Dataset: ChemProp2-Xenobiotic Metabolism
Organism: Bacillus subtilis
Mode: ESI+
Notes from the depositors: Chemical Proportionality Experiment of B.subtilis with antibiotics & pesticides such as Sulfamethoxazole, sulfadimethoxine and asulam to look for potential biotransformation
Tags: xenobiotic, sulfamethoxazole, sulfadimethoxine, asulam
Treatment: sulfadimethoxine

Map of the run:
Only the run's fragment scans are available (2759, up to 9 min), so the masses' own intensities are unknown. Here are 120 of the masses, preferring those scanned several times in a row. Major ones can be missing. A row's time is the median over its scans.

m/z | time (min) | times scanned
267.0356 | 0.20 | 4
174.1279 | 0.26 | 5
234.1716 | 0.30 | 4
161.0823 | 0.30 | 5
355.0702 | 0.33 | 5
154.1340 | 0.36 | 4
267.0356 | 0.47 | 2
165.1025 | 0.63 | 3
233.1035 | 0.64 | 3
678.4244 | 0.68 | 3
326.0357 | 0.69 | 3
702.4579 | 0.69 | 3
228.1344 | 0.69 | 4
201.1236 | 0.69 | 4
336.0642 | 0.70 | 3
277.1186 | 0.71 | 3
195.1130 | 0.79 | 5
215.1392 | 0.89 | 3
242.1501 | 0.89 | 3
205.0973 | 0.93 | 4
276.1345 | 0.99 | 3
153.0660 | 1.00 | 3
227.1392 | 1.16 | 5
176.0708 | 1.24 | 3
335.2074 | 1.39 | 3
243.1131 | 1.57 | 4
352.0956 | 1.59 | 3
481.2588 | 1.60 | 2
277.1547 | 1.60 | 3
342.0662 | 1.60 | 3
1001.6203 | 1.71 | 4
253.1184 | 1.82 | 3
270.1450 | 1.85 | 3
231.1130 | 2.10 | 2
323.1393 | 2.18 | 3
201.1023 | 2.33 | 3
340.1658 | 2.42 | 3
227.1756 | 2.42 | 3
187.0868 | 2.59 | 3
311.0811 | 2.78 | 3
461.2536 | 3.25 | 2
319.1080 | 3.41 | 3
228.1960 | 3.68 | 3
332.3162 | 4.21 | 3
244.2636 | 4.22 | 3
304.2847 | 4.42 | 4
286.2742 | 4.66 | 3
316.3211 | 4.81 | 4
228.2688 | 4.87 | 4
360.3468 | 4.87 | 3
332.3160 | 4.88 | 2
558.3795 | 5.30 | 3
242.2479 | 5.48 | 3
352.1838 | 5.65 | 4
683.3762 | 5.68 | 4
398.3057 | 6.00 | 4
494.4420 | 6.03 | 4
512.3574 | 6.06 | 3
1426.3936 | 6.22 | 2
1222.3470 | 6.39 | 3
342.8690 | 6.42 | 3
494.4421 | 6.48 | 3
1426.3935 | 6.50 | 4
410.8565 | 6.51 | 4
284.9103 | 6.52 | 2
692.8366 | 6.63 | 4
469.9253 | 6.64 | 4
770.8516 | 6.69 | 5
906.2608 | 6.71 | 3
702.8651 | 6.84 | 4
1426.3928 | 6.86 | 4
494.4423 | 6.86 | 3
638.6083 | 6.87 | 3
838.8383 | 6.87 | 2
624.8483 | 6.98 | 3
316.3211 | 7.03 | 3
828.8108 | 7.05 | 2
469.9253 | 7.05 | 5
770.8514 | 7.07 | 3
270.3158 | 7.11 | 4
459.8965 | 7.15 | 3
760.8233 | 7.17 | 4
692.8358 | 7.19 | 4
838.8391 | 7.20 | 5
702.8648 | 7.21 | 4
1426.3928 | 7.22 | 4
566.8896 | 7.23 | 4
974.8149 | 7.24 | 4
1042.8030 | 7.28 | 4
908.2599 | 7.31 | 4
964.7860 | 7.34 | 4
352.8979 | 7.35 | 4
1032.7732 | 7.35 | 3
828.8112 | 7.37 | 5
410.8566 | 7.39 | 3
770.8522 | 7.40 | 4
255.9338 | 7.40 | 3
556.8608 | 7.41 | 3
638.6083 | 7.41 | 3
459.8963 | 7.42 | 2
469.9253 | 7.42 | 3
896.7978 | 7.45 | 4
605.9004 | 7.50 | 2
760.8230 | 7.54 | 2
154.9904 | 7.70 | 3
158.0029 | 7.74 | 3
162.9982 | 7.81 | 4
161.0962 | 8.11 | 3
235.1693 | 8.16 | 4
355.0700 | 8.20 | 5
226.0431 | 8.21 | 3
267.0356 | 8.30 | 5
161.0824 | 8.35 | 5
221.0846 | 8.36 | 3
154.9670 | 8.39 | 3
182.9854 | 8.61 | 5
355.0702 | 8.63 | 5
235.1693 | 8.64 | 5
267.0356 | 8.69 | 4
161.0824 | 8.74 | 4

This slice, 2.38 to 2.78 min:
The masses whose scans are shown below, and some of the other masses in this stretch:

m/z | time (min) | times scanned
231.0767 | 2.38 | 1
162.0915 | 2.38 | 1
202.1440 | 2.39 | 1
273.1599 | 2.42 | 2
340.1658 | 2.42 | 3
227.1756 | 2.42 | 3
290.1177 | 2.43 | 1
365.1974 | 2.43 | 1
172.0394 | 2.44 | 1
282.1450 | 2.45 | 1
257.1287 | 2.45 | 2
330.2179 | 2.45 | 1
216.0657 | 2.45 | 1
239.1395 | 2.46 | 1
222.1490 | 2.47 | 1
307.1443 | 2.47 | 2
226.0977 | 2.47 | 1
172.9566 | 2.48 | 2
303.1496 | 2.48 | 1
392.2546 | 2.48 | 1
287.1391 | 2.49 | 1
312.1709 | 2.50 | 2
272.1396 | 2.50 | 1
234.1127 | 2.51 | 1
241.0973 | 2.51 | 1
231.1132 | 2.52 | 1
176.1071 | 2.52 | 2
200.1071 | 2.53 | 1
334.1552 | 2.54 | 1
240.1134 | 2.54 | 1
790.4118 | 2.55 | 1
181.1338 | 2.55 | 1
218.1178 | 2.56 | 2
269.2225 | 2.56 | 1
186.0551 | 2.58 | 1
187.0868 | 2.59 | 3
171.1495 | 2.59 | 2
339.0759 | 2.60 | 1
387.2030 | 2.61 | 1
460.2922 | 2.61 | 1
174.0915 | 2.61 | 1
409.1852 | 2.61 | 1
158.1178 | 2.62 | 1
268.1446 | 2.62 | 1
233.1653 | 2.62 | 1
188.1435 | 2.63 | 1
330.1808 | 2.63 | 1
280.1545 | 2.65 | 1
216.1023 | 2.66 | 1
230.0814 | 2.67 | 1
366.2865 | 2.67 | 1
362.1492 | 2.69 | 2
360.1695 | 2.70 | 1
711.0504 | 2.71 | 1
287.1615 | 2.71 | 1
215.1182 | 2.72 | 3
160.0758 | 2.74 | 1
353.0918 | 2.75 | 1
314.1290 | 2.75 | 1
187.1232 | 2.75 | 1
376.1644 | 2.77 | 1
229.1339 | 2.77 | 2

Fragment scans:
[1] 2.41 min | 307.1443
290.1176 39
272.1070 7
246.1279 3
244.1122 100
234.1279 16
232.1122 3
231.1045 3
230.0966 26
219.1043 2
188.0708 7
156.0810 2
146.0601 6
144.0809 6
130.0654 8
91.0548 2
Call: [M+H]+ of C19H18N2O2, probably O=C(O)C1Cc2c([nH]c3ccccc23)C(Cc2ccccc2)N1. Confidence 0.70.
Candidates for C19H18N2O2 [M+H]+, with the chance of each:
- O=C(O)C1Cc2c([nH]c3ccccc23)C(Cc2ccccc2)N1 0.70
- not listed 0.30
Annotated peaks:
- 130.0654 = C9H8N+ indolylmethyl (quinolinium)
- 144.0809 = C10H10N+ (C9H9NO2 lost)
- 146.0601 = C9H8NO+ (C10H11NO lost)
- 188.0708 = C11H10NO2+ (C8H9N lost)
- 230.0966 = C17H12N+ (C2H7NO2 lost)
- 234.1279 = C17H16N+ (C2H3NO2 lost)
- 244.1122 = C18H14N+ (CH5NO2 lost)
- 272.1070 = C19H14NO+ (H2O + NH3 lost)
- 290.1176 = C19H16NO2+ (NH3 lost)

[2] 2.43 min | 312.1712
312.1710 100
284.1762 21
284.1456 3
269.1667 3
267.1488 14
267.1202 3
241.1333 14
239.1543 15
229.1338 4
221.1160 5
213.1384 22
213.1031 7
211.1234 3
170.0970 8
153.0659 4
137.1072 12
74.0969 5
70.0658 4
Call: Composition C18H22N3O2+; not identified further. Confidence 0.98.
Annotated peaks:
- 70.0658 = C4H8N+
- 74.0969 = C4H12N+
- 137.1072 = C8H13N2+ (C10H9NO2 lost)
- 153.0659 = C7H9N2O2+ (C11H13N lost)
- 170.0970 = C12H12N+ (C6H10N2O2 lost)
- 211.1234 = C14H15N2+ (C4H7NO2 lost)
- 213.1031 = C13H13N2O+ (C5H9NO lost)
- 213.1384 = C14H17N2+ (C4H5NO2 lost)
- 221.1160 = C11H15N3O2+•
- 229.1338 = C14H17N2O+ (C4H5NO lost)
- 239.1543 = C16H19N2+ (C2H3NO2 lost)
- 241.1333 = C15H17N2O+ (C3H5NO lost)
- 267.1488 = C17H19N2O+ (CH3NO lost)
- 284.1762 = C17H22N3O+ (CO lost)
- 312.1710 = precursor

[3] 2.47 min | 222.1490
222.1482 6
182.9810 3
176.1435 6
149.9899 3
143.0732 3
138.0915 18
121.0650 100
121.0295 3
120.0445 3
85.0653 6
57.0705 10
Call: Composition C13H20NO2+; not identified further. Confidence 1.00.
Annotated peaks:
- 57.0705 = C4H9+ (C9H11NO2 lost)
- 85.0653 = C5H9O+ (C8H11NO lost)
- 121.0650 = C8H9O+ (C5H11NO lost)
- 138.0915 = C8H12NO+ (C5H8O lost)
- 176.1435 = C12H18N+ (CH2O2 lost)
- 222.1482 = precursor

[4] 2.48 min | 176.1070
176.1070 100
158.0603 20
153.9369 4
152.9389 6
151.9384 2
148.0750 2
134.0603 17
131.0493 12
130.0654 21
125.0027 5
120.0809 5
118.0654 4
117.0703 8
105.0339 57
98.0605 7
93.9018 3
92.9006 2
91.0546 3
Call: Composition C11H14NO+; not identified further. Confidence 0.97.
Annotated peaks:
- 91.0546 = C7H7+ (C4H7NO lost)
- 98.0605 = C5H8NO+ (C6H6 lost)
- 105.0339 = C7H5O+ (C4H9N lost)
- 117.0703 = C9H9+ (C2H5NO lost)
- 118.0654 = C8H8N+ (C3H6O lost)
- 120.0809 = C8H10N+ (C3H4O lost)
- 130.0654 = C9H8N+ (C2H6O lost)
- 131.0493 = C9H7O+ (C2H7N lost)
- 134.0603 = C8H8NO+ (C3H6 lost)
- 176.1070 = precursor

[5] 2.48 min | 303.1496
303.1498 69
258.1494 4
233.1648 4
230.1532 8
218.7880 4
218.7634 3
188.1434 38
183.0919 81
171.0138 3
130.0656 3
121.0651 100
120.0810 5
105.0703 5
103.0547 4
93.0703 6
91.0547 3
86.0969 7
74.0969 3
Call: Small ions: 121.0651 C8H9O+, 93.0703 C7H9+, 86.0969 C5H12N+.

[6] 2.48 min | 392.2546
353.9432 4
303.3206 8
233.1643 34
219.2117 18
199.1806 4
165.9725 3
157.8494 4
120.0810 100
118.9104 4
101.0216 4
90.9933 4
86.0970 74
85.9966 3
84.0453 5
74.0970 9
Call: Tentatively Phe-Leu-Leu, CC(C)CC(NC(=O)C(CC(C)C)NC(=O)C(N)Cc1ccccc1)C(=O)O or a related isomer (C21H33N3O4, [M+H]+). Confidence 0.52.
Annotated peaks:
- 74.0970 = C4H12N+
- 84.0453 = C4H6NO+
- 86.0970 = C5H12N+
- 120.0810 = C8H10N+
- 199.1806 = C11H23N2O+ (C10H11NO3 lost)
- 219.2117 = C16H27+ (C5H7N3O4 lost)

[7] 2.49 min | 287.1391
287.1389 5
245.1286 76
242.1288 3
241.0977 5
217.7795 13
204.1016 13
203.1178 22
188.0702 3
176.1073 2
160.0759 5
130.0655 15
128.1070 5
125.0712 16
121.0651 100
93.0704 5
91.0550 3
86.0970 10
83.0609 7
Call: Composition C16H19N2O3+; not identified further. Confidence 0.98.
Annotated peaks:
- 83.0609 = C4H7N2+
- 86.0970 = C5H12N+
- 93.0704 = C7H9+ (C9H10N2O3 lost)
- 121.0651 = C8H9O+ (C8H10N2O2 lost)
- 125.0712 = C6H9N2O+ (C10H10O2 lost)
- 128.1070 = C7H14NO+ (C9H5NO2 lost)
- 130.0655 = C9H8N+ (C7H11NO3 lost)
- 160.0759 = C10H10NO+ (C6H9NO2 lost)
- 203.1178 = C12H15N2O+ (C4H4O2 lost)
- 204.1016 = C12H14NO2+ (C4H5NO lost)
- 241.0977 = C14H13N2O2+ (C2H6O lost)
- 245.1286 = C14H17N2O2+ (C2H2O lost)
- 287.1389 = precursor

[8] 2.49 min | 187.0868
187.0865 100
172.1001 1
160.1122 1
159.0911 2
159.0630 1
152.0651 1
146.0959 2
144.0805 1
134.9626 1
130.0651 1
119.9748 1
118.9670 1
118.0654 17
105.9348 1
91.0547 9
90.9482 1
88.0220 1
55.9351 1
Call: Best ion formula, uncertain: C11H11N2O+. Confidence 0.81.
Candidates for C11H10N2O [M+H]+, with the chance of each:
- 4-benzylidene-2-methyl-1H-imidazol-5-one, CC1=NC(=Cc2ccccc2)C(=O)N1 0.19
- not listed 0.81
Annotated peaks:
- 91.0547 = C7H7+ (C4H4N2O lost)
- 118.0654 = C8H8N+ (C3H3NO lost)
- 130.0651 = C9H8N+ (C2H3NO lost)
- 144.0805 = C10H10N+ (HNCO lost)
- 159.0911 = C10H11N2+ (CO lost)
- 187.0865 = precursor

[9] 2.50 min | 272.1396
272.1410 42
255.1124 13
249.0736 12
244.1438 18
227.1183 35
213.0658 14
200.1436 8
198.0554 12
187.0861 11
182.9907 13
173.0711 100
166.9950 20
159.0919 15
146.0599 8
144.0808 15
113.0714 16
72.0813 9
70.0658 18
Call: Best ion formula, uncertain: C15H18N3O2+. Confidence 0.59.
Annotated peaks:
- 70.0658 = C4H8N+
- 72.0813 = C4H10N+
- 113.0714 = C5H9N2O+ (C10H9NO lost)
- 144.0808 = C10H10N+ (C5H8N2O2 lost)
- 146.0599 = C9H8NO+ (C6H10N2O lost)
- 159.0919 = C10H11N2+ (C5H7NO2 lost)
- 173.0711 = C10H9N2O+ (C5H9NO lost)
- 187.0861 = C11H11N2O+ (C4H7NO lost)
- 198.0554 = C12H8NO2+ (C3H10N2 lost)
- 200.1436 = C14H18N+ (CN2O2 lost)
- 213.0658 = C12H9N2O2+ (C3H9N lost)
- 227.1183 = C14H15N2O+ (CH3NO lost)
- 255.1124 = C15H15N2O2+ (NH3 lost)
- 272.1410 = precursor

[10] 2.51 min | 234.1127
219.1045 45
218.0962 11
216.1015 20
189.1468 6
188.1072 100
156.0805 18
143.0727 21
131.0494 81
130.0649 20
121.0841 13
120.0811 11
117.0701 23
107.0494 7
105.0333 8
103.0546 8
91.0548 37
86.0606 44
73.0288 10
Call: Ion C13H16NO3+, likely [M+H]+ of C13H15NO3; structure open. Confidence 0.85.
Annotated peaks:
- 73.0288 = C3H5O2+ (C10H11NO lost)
- 86.0606 = C4H8NO+ (C9H8O2 lost)
- 91.0548 = C7H7+ (C6H9NO3 lost)
- 103.0546 = C8H7+ (C5H9NO3 lost)
- 105.0333 = C7H5O+ (C6H11NO2 lost)
- 107.0494 = C7H7O+ (C6H9NO2 lost)
- 117.0701 = C9H9+ (C4H7NO3 lost)
- 120.0811 = C8H10N+ (C5H6O3 lost)
- 130.0649 = C9H8N+ (C4H8O3 lost)
- 131.0494 = C9H7O+ (C4H9NO2 lost)
- 143.0727 = C10H9N+•
- 156.0805 = C11H10N+ (C2H6O3 lost)
- 188.1072 = C12H14NO+ (CH2O2 lost)
- 216.1015 = C13H14NO2+ (H2O lost)

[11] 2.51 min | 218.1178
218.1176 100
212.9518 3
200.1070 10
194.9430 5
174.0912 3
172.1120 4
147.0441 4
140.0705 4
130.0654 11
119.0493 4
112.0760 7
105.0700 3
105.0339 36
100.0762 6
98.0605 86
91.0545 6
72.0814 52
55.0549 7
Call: Tentatively [(2R,3S)-3-phenyloxiran-2-yl]-pyrrolidin-1-ylmethanone, O=C(C1OC1c1ccccc1)N1CCCC1 (C13H15NO2, [M+H]+). Confidence 0.67.
Candidates for C13H15NO2 [M+H]+, with the chance of each:
- [(2R,3S)-3-phenyloxiran-2-yl]-pyrrolidin-1-ylmethanone, O=C(C1OC1c1ccccc1)N1CCCC1 0.67
- not listed 0.33
Annotated peaks:
- 55.0549 = C4H7+ (C9H9NO2 lost)
- 72.0814 = C4H10N+ (C9H6O2 lost)
- 91.0545 = C7H7+ (C6H9NO2 lost)
- 98.0605 = C5H8NO+ (C8H8O lost)
- 100.0762 = C5H10NO+ (C8H6O lost)
- 105.0339 = C7H5O+ (C6H11NO lost)
- 112.0760 = C6H10NO+ (C7H6O lost)
- 119.0493 = C8H7O+ (C5H9NO lost)
- 130.0654 = C9H8N+ (C4H8O2 lost)
- 140.0705 = C7H10NO2+ (C6H6 lost)
- 147.0441 = C9H7O2+ (C4H9N lost)
- 172.1120 = C12H14N+ (CH2O2 lost)
- 200.1070 = C13H14NO+ (H2O lost)
- 218.1176 = precursor

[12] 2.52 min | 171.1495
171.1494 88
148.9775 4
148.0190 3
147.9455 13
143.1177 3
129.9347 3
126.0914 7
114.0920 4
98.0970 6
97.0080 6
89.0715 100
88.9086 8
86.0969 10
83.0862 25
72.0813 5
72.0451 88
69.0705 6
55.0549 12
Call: Ion C9H19N2O+, likely [M+H]+ of C9H18N2O; structure open. Confidence 0.91.
Candidates for C9H18N2O [M+H]+, with the chance of each:
- 3-Cyclohexyl-1,1-dimethylurea, CN(C)C(=O)NC1CCCCC1 0.24
- not listed 0.76
Annotated peaks:
- 55.0549 = C4H7+ (C5H12N2O lost)
- 69.0705 = C5H9+ (C4H10N2O lost)
- 72.0451 = C3H6NO+ (C6H13N lost)
- 72.0813 = C4H10N+ (C5H9NO lost)
- 83.0862 = C6H11+ (C3H8N2O lost)
- 86.0969 = C5H12N+ (C4H7NO lost)
- 89.0715 = C3H9N2O+ (C6H10 lost)
- 98.0970 = C6H12N+ (C3H7NO lost)
- 126.0914 = C7H12NO+ (C2H7N lost)
- 171.1494 = precursor

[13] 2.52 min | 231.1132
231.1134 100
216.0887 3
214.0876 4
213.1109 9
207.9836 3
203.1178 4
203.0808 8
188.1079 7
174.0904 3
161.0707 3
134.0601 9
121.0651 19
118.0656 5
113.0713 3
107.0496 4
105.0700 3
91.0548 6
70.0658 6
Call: Composition C13H15N2O2+; not identified further. Confidence 0.97.
Candidates for C13H16N2O3 [M+H-H2O]+, with the chance of each:
- N-[(2-methoxyphenyl)methyl]-5-oxopyrrolidine-2-carboxamide, COc1ccccc1CNC(=O)C1CCC(=O)N1 0.07
- N-[(4-methoxyphenyl)methyl]-5-oxopyrrolidine-2-carboxamide, COc1ccc(CNC(=O)C2CCC(=O)N2)cc1 0.03
- not listed 0.90
Annotated peaks:
- 70.0658 = C4H8N+ (C9H7NO2 lost)
- 91.0548 = C7H7+ (C6H8N2O2 lost)
- 105.0700 = C8H9+ (C5H6N2O2 lost)
- 107.0496 = C7H7O+ (C6H8N2O lost)
- 113.0713 = C5H9N2O+ (C8H6O lost)
- 118.0656 = C8H8N+ (C5H7NO2 lost)
- 121.0651 = C8H9O+ (C5H6N2O lost)
- 134.0601 = C8H8NO+ (C5H7NO lost)
- 161.0707 = C9H9N2O+ (C4H6O lost)
- 188.1079 = C12H14NO+ (HNCO lost)
- 203.1178 = C12H15N2O+ (CO lost)
- 214.0876 = C13H12NO2+ (NH3 lost)
- 231.1134 = precursor

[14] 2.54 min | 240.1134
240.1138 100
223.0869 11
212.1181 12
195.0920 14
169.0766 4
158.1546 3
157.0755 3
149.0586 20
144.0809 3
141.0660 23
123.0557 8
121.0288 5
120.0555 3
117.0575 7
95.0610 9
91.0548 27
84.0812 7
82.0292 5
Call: Composition C14H14N3O+; not identified further. Confidence 0.97.
Candidates for C14H13N3O [M+H]+, with the chance of each:
- C#Cc1ccccc1NC(=O)c1cc(C)n(C)n1 (in silico) 0.18
- not listed 0.82
Annotated peaks:
- 82.0292 = C4H4NO+ (C10H10N2 lost)
- 91.0548 = C7H7+ (C7H7N3O lost)
- 95.0610 = C5H7N2+ (C9H7NO lost)
- 117.0575 = C8H7N+•
- 120.0555 = C6H6N3+ (C8H8O lost)
- 123.0557 = C6H7N2O+ (C8H7N lost)
- 144.0809 = C10H10N+ (C4H4N2O lost)
- 149.0586 = C7H7N3O+•
- 157.0755 = C10H9N2+ (C4H5NO lost)
- 169.0766 = C11H9N2+ (C3H5NO lost)
- 195.0920 = C13H11N2+ (CH3NO lost)
- 212.1181 = C13H14N3+ (CO lost)
- 223.0869 = C14H11N2O+ (NH3 lost)
- 240.1138 = precursor

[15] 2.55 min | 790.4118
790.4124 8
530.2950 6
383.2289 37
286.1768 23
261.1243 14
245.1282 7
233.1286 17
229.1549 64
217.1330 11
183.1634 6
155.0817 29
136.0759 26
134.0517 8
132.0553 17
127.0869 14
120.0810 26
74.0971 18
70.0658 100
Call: Tentatively CCC(C)C(NC(=O)C1CCCN1C(=O)CNC(=O)C1CCCN1C(=O)C(Cc1ccccc1)NC(=O)C1CCCN1C(=O)C(N)Cc1ccc(O)cc1)C(=O)O or a related isomer (C41H55N7O9, [M+H]+). Confidence 0.68.
Annotated peaks:
- 70.0658 = C4H8N+
- 74.0971 = C4H12N+
- 120.0810 = C8H10N+
- 127.0869 = C6H11N2O+
- 132.0553 = C7H6N3+
- 136.0759 = C8H10NO+
- 155.0817 = C7H11N2O2+
- 229.1549 = C11H21N2O3+
- 233.1286 = C13H17N2O2+
- 245.1282 = C14H17N2O2+
- 261.1243 = C14H17N2O3+
- 286.1768 = C13H24N3O4+
- 530.2950 = C22H40N7O8+
- 790.4124 = precursor

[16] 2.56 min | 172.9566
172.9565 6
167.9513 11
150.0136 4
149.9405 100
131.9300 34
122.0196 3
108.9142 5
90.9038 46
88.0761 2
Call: Reads as inorganic or metal-containing ion. Confidence 0.80.

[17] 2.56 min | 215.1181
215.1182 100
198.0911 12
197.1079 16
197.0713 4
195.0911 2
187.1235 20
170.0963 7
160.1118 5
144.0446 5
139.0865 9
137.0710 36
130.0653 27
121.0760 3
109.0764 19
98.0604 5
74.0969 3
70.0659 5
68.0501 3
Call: Ion C13H15N2O+, likely [M+H]+ of C13H14N2O; structure open. Confidence 0.72.
Annotated peaks:
- 68.0501 = C4H6N+ (C9H9NO lost)
- 70.0659 = C4H8N+ (C9H7NO lost)
- 98.0604 = C5H8NO+ (C8H7N lost)
- 109.0764 = C6H9N2+ (C7H6O lost)
- 121.0760 = C7H9N2+ (C6H6O lost)
- 130.0653 = C9H8N+ (C4H7NO lost)
- 137.0710 = C7H9N2O+ (C6H6 lost)
- 139.0865 = C7H11N2O+ (C6H4 lost)
- 144.0446 = C9H6NO+ (C4H9N lost)
- 160.1118 = C11H14N+ (C2HNO lost)
- 170.0963 = C12H12N+ (CH3NO lost)
- 187.1235 = C12H15N2+ (CO lost)
- 197.1079 = C13H13N2+ (H2O lost)
- 198.0911 = C13H12NO+ (NH3 lost)
- 215.1182 = precursor

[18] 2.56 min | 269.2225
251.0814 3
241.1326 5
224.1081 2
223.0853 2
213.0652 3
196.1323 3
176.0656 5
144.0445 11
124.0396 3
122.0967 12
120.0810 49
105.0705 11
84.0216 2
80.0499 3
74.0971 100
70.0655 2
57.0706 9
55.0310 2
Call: Tentative formulas, best first: C15H29N2O2+, score 0.69. Assuming C15H29N2O2+: assigned ions: 122.0967 C8H12N+, 120.0810 C8H10N+, 105.0705 C8H9+, 74.0971 C4H12N+, 57.0706 C4H9+.

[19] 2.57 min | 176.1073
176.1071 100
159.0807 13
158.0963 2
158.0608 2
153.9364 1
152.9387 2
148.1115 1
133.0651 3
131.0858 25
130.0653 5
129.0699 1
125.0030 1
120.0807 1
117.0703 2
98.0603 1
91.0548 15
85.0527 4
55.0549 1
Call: Composition C11H14NO+; not identified further. Confidence 1.00.
Annotated peaks:
- 55.0549 = C4H7+ (C7H7NO lost)
- 91.0548 = C7H7+ (C4H7NO lost)
- 98.0603 = C5H8NO+ (C6H6 lost)
- 117.0703 = C9H9+ (C2H5NO lost)
- 129.0699 = C10H9+ (CH5NO lost)
- 130.0653 = C9H8N+ (C2H6O lost)
- 131.0858 = C10H11+ (CH3NO lost)
- 133.0651 = C9H9O+ (C2H5N lost)
- 148.1115 = C10H14N+ (CO lost)
- 158.0963 = C11H12N+ (H2O lost)
- 159.0807 = C11H11O+ (NH3 lost)
- 176.1071 = precursor

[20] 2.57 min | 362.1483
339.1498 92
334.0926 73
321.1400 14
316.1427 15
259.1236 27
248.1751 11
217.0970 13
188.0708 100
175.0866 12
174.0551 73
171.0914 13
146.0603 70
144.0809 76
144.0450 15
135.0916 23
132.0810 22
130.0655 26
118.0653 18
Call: Ion C19H21N3NaO3+, likely [M+Na]+ of C19H21N3O3; structure open. Another ion of the same compound would help confirm this. Confidence 0.76.
Annotated peaks:
- 118.0653 = C8H8N+
- 130.0655 = C9H8N+
- 132.0810 = C9H10N+
- 135.0916 = C8H11N2+
- 144.0450 = C9H6NO+
- 144.0809 = C10H10N+
- 146.0603 = C9H8NO+
- 171.0914 = C11H11N2+ (C8H10NNaO3 lost)
- 174.0551 = C10H8NO2+ (C9H13N2NaO lost)
- 175.0866 = C10H11N2O+ (C9H10NNaO2 lost)
- 188.0708 = C11H10NO2+ (C8H11N2NaO lost)
- 217.0970 = C12H13N2O2+ (C7H8NNaO lost)
- 259.1236 = C18H15N2+
- 316.1427 = C18H19N3NaO+ (CH2O2 lost)

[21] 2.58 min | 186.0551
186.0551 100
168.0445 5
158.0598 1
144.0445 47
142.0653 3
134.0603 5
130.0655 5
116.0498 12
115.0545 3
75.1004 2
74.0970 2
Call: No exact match. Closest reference: Indolelactic acid, O=C(O)C(O)Cc1c[nH]c2ccccc12 ([M+H-H2O]+ 188.0706), shifted by -2.0157 (-H2). Ion formula C11H8NO2+. The scaffold is a hypothesis.
Annotated peaks:
- 115.0545 = C9H7+ (C2HNO2 lost)
- 116.0498 = C8H6N+ (C3H2O2 lost)
- 142.0653 = C10H8N+ (CO2 lost)
- 144.0445 = C9H6NO+ (C2H2O lost)
- 158.0598 = C10H8NO+ (CO lost)
- 168.0445 = C11H6NO+ (H2O lost)
- 186.0551 = precursor

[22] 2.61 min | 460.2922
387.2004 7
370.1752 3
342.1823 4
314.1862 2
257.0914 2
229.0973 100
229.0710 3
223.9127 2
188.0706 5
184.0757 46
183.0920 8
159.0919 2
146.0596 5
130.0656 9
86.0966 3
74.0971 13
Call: Small ions: 130.0656 C9H8N+.

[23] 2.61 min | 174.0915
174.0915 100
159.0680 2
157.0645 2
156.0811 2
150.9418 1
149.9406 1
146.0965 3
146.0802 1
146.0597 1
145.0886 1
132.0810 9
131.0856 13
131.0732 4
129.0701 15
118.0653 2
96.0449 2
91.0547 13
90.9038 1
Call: Ion C11H12NO+, likely [M+H]+ of C11H11NO; structure open. Confidence 0.71.
Annotated peaks:
- 91.0547 = C7H7+ (C4H5NO lost)
- 96.0449 = C5H6NO+ (C6H6 lost)
- 118.0653 = C8H8N+ (C3H4O lost)
- 129.0701 = C10H9+ (CH3NO lost)
- 131.0856 = C10H11+ (HNCO lost)
- 132.0810 = C9H10N+ (C2H2O lost)
- 146.0597 = C9H8NO+ (C2H4 lost)
- 146.0965 = C10H12N+ (CO lost)
- 156.0811 = C11H10N+ (H2O lost)
- 157.0645 = C11H9O+ (NH3 lost)
- 159.0680 = C10H9NO+•
- 174.0915 = precursor

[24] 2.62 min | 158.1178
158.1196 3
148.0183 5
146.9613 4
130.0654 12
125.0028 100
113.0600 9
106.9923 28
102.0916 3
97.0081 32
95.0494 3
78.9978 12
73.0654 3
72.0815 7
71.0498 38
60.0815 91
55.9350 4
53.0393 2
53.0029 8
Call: Best ion formula, uncertain: C8H16NO2+.

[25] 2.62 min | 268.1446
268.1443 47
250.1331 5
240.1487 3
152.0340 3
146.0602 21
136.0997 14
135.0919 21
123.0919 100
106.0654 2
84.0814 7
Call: Ion C16H18N3O+, likely [M+H]+ of C16H17N3O; structure open. Confidence 0.80.
Annotated peaks:
- 84.0814 = C5H10N+ (C11H8N2O lost)
- 123.0919 = C7H11N2+ (C9H7NO lost)
- 135.0919 = C8H11N2+ (C8H7NO lost)
- 136.0997 = C8H12N2+•
- 146.0602 = C9H8NO+ (C7H10N2 lost)
- 268.1443 = precursor

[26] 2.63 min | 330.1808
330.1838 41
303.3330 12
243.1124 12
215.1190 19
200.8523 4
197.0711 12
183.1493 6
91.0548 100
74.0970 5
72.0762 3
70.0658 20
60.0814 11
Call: Best ion formula, uncertain: C18H24N3O3+. Confidence 0.84.
Annotated peaks:
- 60.0814 = C3H10N+
- 70.0658 = C4H8N+
- 74.0970 = C4H12N+
- 91.0548 = C7H7+
- 183.1493 = C10H19N2O+ (C8H5NO2 lost)
- 197.0711 = C12H9N2O+ (C6H15NO2 lost)
- 215.1190 = C13H15N2O+ (C5H9NO2 lost)
- 243.1124 = C14H15N2O2+ (C4H9NO lost)
- 330.1838 = precursor

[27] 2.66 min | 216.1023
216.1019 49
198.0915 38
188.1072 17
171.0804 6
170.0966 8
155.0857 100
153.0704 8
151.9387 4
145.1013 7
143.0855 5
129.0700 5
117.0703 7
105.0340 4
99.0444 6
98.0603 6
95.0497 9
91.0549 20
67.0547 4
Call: Composition C13H14NO2+; not identified further. Confidence 0.99.
Annotated peaks:
- 91.0549 = C7H7+ (C6H7NO2 lost)
- 95.0497 = C6H7O+ (C7H7NO lost)
- 98.0603 = C5H8NO+ (C8H6O lost)
- 99.0444 = C5H7O2+ (C8H7N lost)
- 105.0340 = C7H5O+ (C6H9NO lost)
- 117.0703 = C9H9+ (C4H5NO2 lost)
- 129.0700 = C10H9+ (C3H5NO2 lost)
- 143.0855 = C11H11+ (C2H3NO2 lost)
- 145.1013 = C11H13+ (C2HNO2 lost)
- 153.0704 = C12H9+ (CH5NO2 lost)
- 155.0857 = C12H11+ (CH3NO2 lost)
- 170.0966 = C12H12N+ (CH2O2 lost)
- 171.0804 = C12H11O+ (CH3NO lost)
- 188.1072 = C12H14NO+ (CO lost)
- 198.0915 = C13H12NO+ (H2O lost)
- 216.1019 = precursor

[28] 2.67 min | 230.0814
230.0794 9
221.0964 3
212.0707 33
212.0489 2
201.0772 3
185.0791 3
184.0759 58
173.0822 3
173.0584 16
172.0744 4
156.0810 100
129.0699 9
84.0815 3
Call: Tentative formulas, best first: C13H12NO3+, score 0.98. If right, neutral C13H11NO3, [M+H]+. Assuming C13H12NO3+: fragments: 212.0707 C13H10NO2+, 184.0759 C12H10NO+, 156.0810 C11H10N+, 129.0699 C10H9+. Mass differences fit H2O to 212.0707, CH2O2 to 184.0759, C2H2O3 to 156.0810.

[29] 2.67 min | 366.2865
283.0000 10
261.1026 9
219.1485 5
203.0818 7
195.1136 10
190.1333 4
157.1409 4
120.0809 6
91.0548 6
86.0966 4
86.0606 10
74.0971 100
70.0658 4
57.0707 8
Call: Small ions: 120.0809 C8H10N+, 91.0548 C7H7+, 86.0606 C4H8NO+.

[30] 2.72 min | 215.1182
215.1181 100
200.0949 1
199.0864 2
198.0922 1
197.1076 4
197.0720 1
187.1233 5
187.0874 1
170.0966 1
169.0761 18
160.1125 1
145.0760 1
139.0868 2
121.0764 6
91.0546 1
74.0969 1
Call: Composition C13H15N2O+; not identified further. This scan alone may not settle the call. Confidence 0.96.
Annotated peaks:
- 91.0546 = C7H7+ (C6H8N2O lost)
- 121.0764 = C7H9N2+ (C6H6O lost)
- 139.0868 = C7H11N2O+ (C6H4 lost)
- 160.1125 = C11H14N+ (C2HNO lost)
- 169.0761 = C11H9N2+ (C2H6O lost)
- 170.0966 = C12H12N+ (CH3NO lost)
- 187.1233 = C12H15N2+ (CO lost)
- 197.1076 = C13H13N2+ (H2O lost)
- 199.0864 = C12H11N2O+ (CH4 lost)
- 215.1181 = precursor

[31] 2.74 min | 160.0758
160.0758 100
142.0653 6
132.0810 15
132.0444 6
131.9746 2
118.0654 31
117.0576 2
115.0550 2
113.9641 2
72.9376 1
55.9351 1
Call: Composition C10H10NO+; not identified further. Confidence 1.00.
Annotated peaks:
- 115.0550 = C9H7+ (CH3NO lost)
- 118.0654 = C8H8N+ (C2H2O lost)
- 132.0444 = C8H6NO+ (C2H4 lost)
- 132.0810 = C9H10N+ (CO lost)
- 142.0653 = C10H8N+ (H2O lost)
- 160.0758 = precursor

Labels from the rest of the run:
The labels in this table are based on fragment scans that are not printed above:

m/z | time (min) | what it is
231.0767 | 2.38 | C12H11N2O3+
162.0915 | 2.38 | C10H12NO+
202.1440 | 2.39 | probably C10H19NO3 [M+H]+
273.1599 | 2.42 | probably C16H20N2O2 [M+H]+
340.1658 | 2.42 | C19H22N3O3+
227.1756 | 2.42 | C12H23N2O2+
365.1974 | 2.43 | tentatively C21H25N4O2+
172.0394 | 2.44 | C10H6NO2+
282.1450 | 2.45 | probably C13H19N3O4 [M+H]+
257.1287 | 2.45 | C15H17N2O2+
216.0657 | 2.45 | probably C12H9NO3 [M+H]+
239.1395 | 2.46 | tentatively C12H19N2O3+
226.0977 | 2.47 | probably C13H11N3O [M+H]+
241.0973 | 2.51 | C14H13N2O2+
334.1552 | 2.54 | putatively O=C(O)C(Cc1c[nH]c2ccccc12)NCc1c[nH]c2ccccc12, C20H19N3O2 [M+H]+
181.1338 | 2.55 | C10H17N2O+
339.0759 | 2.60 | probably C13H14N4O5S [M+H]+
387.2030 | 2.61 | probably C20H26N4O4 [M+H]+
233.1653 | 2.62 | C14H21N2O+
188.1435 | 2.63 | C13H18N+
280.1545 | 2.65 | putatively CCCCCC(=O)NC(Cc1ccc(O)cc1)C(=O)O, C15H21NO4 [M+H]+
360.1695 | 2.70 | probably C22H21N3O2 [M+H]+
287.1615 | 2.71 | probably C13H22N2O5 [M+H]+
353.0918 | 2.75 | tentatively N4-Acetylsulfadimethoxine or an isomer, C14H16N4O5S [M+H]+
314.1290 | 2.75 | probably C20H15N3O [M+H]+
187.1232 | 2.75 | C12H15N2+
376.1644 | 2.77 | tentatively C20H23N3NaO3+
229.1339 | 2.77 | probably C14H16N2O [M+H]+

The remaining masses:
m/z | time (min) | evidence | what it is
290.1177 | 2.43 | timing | probably [M+H-NH3]+ of the molecule that gives 307.1443 (likely O=C(O)C1Cc2c([nH]c3ccccc23)C(Cc2ccccc2)N1)
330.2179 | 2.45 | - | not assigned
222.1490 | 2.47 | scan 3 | C13H20NO2+
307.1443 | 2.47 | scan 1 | likely O=C(O)C1Cc2c([nH]c3ccccc23)C(Cc2ccccc2)N1, C19H18N2O2 [M+H]+
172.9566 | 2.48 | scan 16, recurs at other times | probably an inorganic or metal-containing ion (perhaps background, or a peak's tail)
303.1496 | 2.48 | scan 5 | not assigned
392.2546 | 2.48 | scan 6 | tentatively Phe-Leu-Leu or an isomer, C21H33N3O4 [M+H]+
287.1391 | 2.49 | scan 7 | C16H19N2O3+
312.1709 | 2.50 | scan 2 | C18H22N3O2+
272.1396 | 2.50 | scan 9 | tentatively C15H18N3O2+
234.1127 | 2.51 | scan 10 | probably C13H15NO3 [M+H]+
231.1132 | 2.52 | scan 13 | C13H15N2O2+
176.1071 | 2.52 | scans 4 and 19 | C11H14NO+
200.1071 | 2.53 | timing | probably [M+H-H2O]+ of the molecule that gives 218.1178 (C13H15NO2)
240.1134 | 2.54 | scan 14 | C14H14N3O+
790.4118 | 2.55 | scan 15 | tentatively CCC(C)C(NC(=O)C1CCCN1C(=O)CNC(=O)C1CCCN1C(=O)C(Cc1ccccc1)NC(=O)C1CCCN1C(=O)C(N)Cc1ccc(O)cc1)C(=O)O or an isomer, C41H55N7O9 [M+H]+
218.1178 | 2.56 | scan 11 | tentatively [(2R,3S)-3-phenyloxiran-2-yl]-pyrrolidin-1-ylmethanone, C13H15NO2 [M+H]+
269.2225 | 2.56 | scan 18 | not assigned
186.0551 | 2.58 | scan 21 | C11H8NO2+
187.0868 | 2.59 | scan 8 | tentatively C11H11N2O+
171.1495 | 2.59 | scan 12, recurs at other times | probably C9H18N2O [M+H]+ (perhaps background, or a peak's tail)
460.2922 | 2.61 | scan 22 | not assigned
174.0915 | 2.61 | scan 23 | probably C11H11NO [M+H]+
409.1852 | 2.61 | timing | probably [M+Na]+ of the molecule that gives 387.2030 (C20H26N4O4)
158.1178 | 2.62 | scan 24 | tentatively C8H16NO2+
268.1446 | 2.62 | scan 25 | probably C16H17N3O [M+H]+
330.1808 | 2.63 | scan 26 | tentatively C18H24N3O3+
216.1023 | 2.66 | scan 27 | C13H14NO2+
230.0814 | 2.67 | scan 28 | not assigned
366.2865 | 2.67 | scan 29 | not assigned
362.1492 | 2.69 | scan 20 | probably C19H21N3O3 [M+Na]+
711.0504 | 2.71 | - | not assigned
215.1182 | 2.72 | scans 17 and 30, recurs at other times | probably C13H14N2O [M+H]+ (perhaps background, or a peak's tail)
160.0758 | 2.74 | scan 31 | C10H10NO+

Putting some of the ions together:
- At 2.47 min, 2 masses probably come from one molecule, likely O=C(O)C1Cc2c([nH]c3ccccc23)C(Cc2ccccc2)N1 (C19H18N2O2): 307.1443 [M+H]+ and 290.1177 [M+H-NH3]+.
- At 2.56 min, 2 masses probably come from one molecule, tentatively [(2R,3S)-3-phenyloxiran-2-yl]-pyrrolidin-1-ylmethanone (C13H15NO2): 218.1178 [M+H]+ and 200.1071 [M+H-H2O]+.
- At 2.61 min, 2 masses probably come from one molecule, C20H26N4O4: 387.2030 [M+H]+ and 409.1852 [M+Na]+.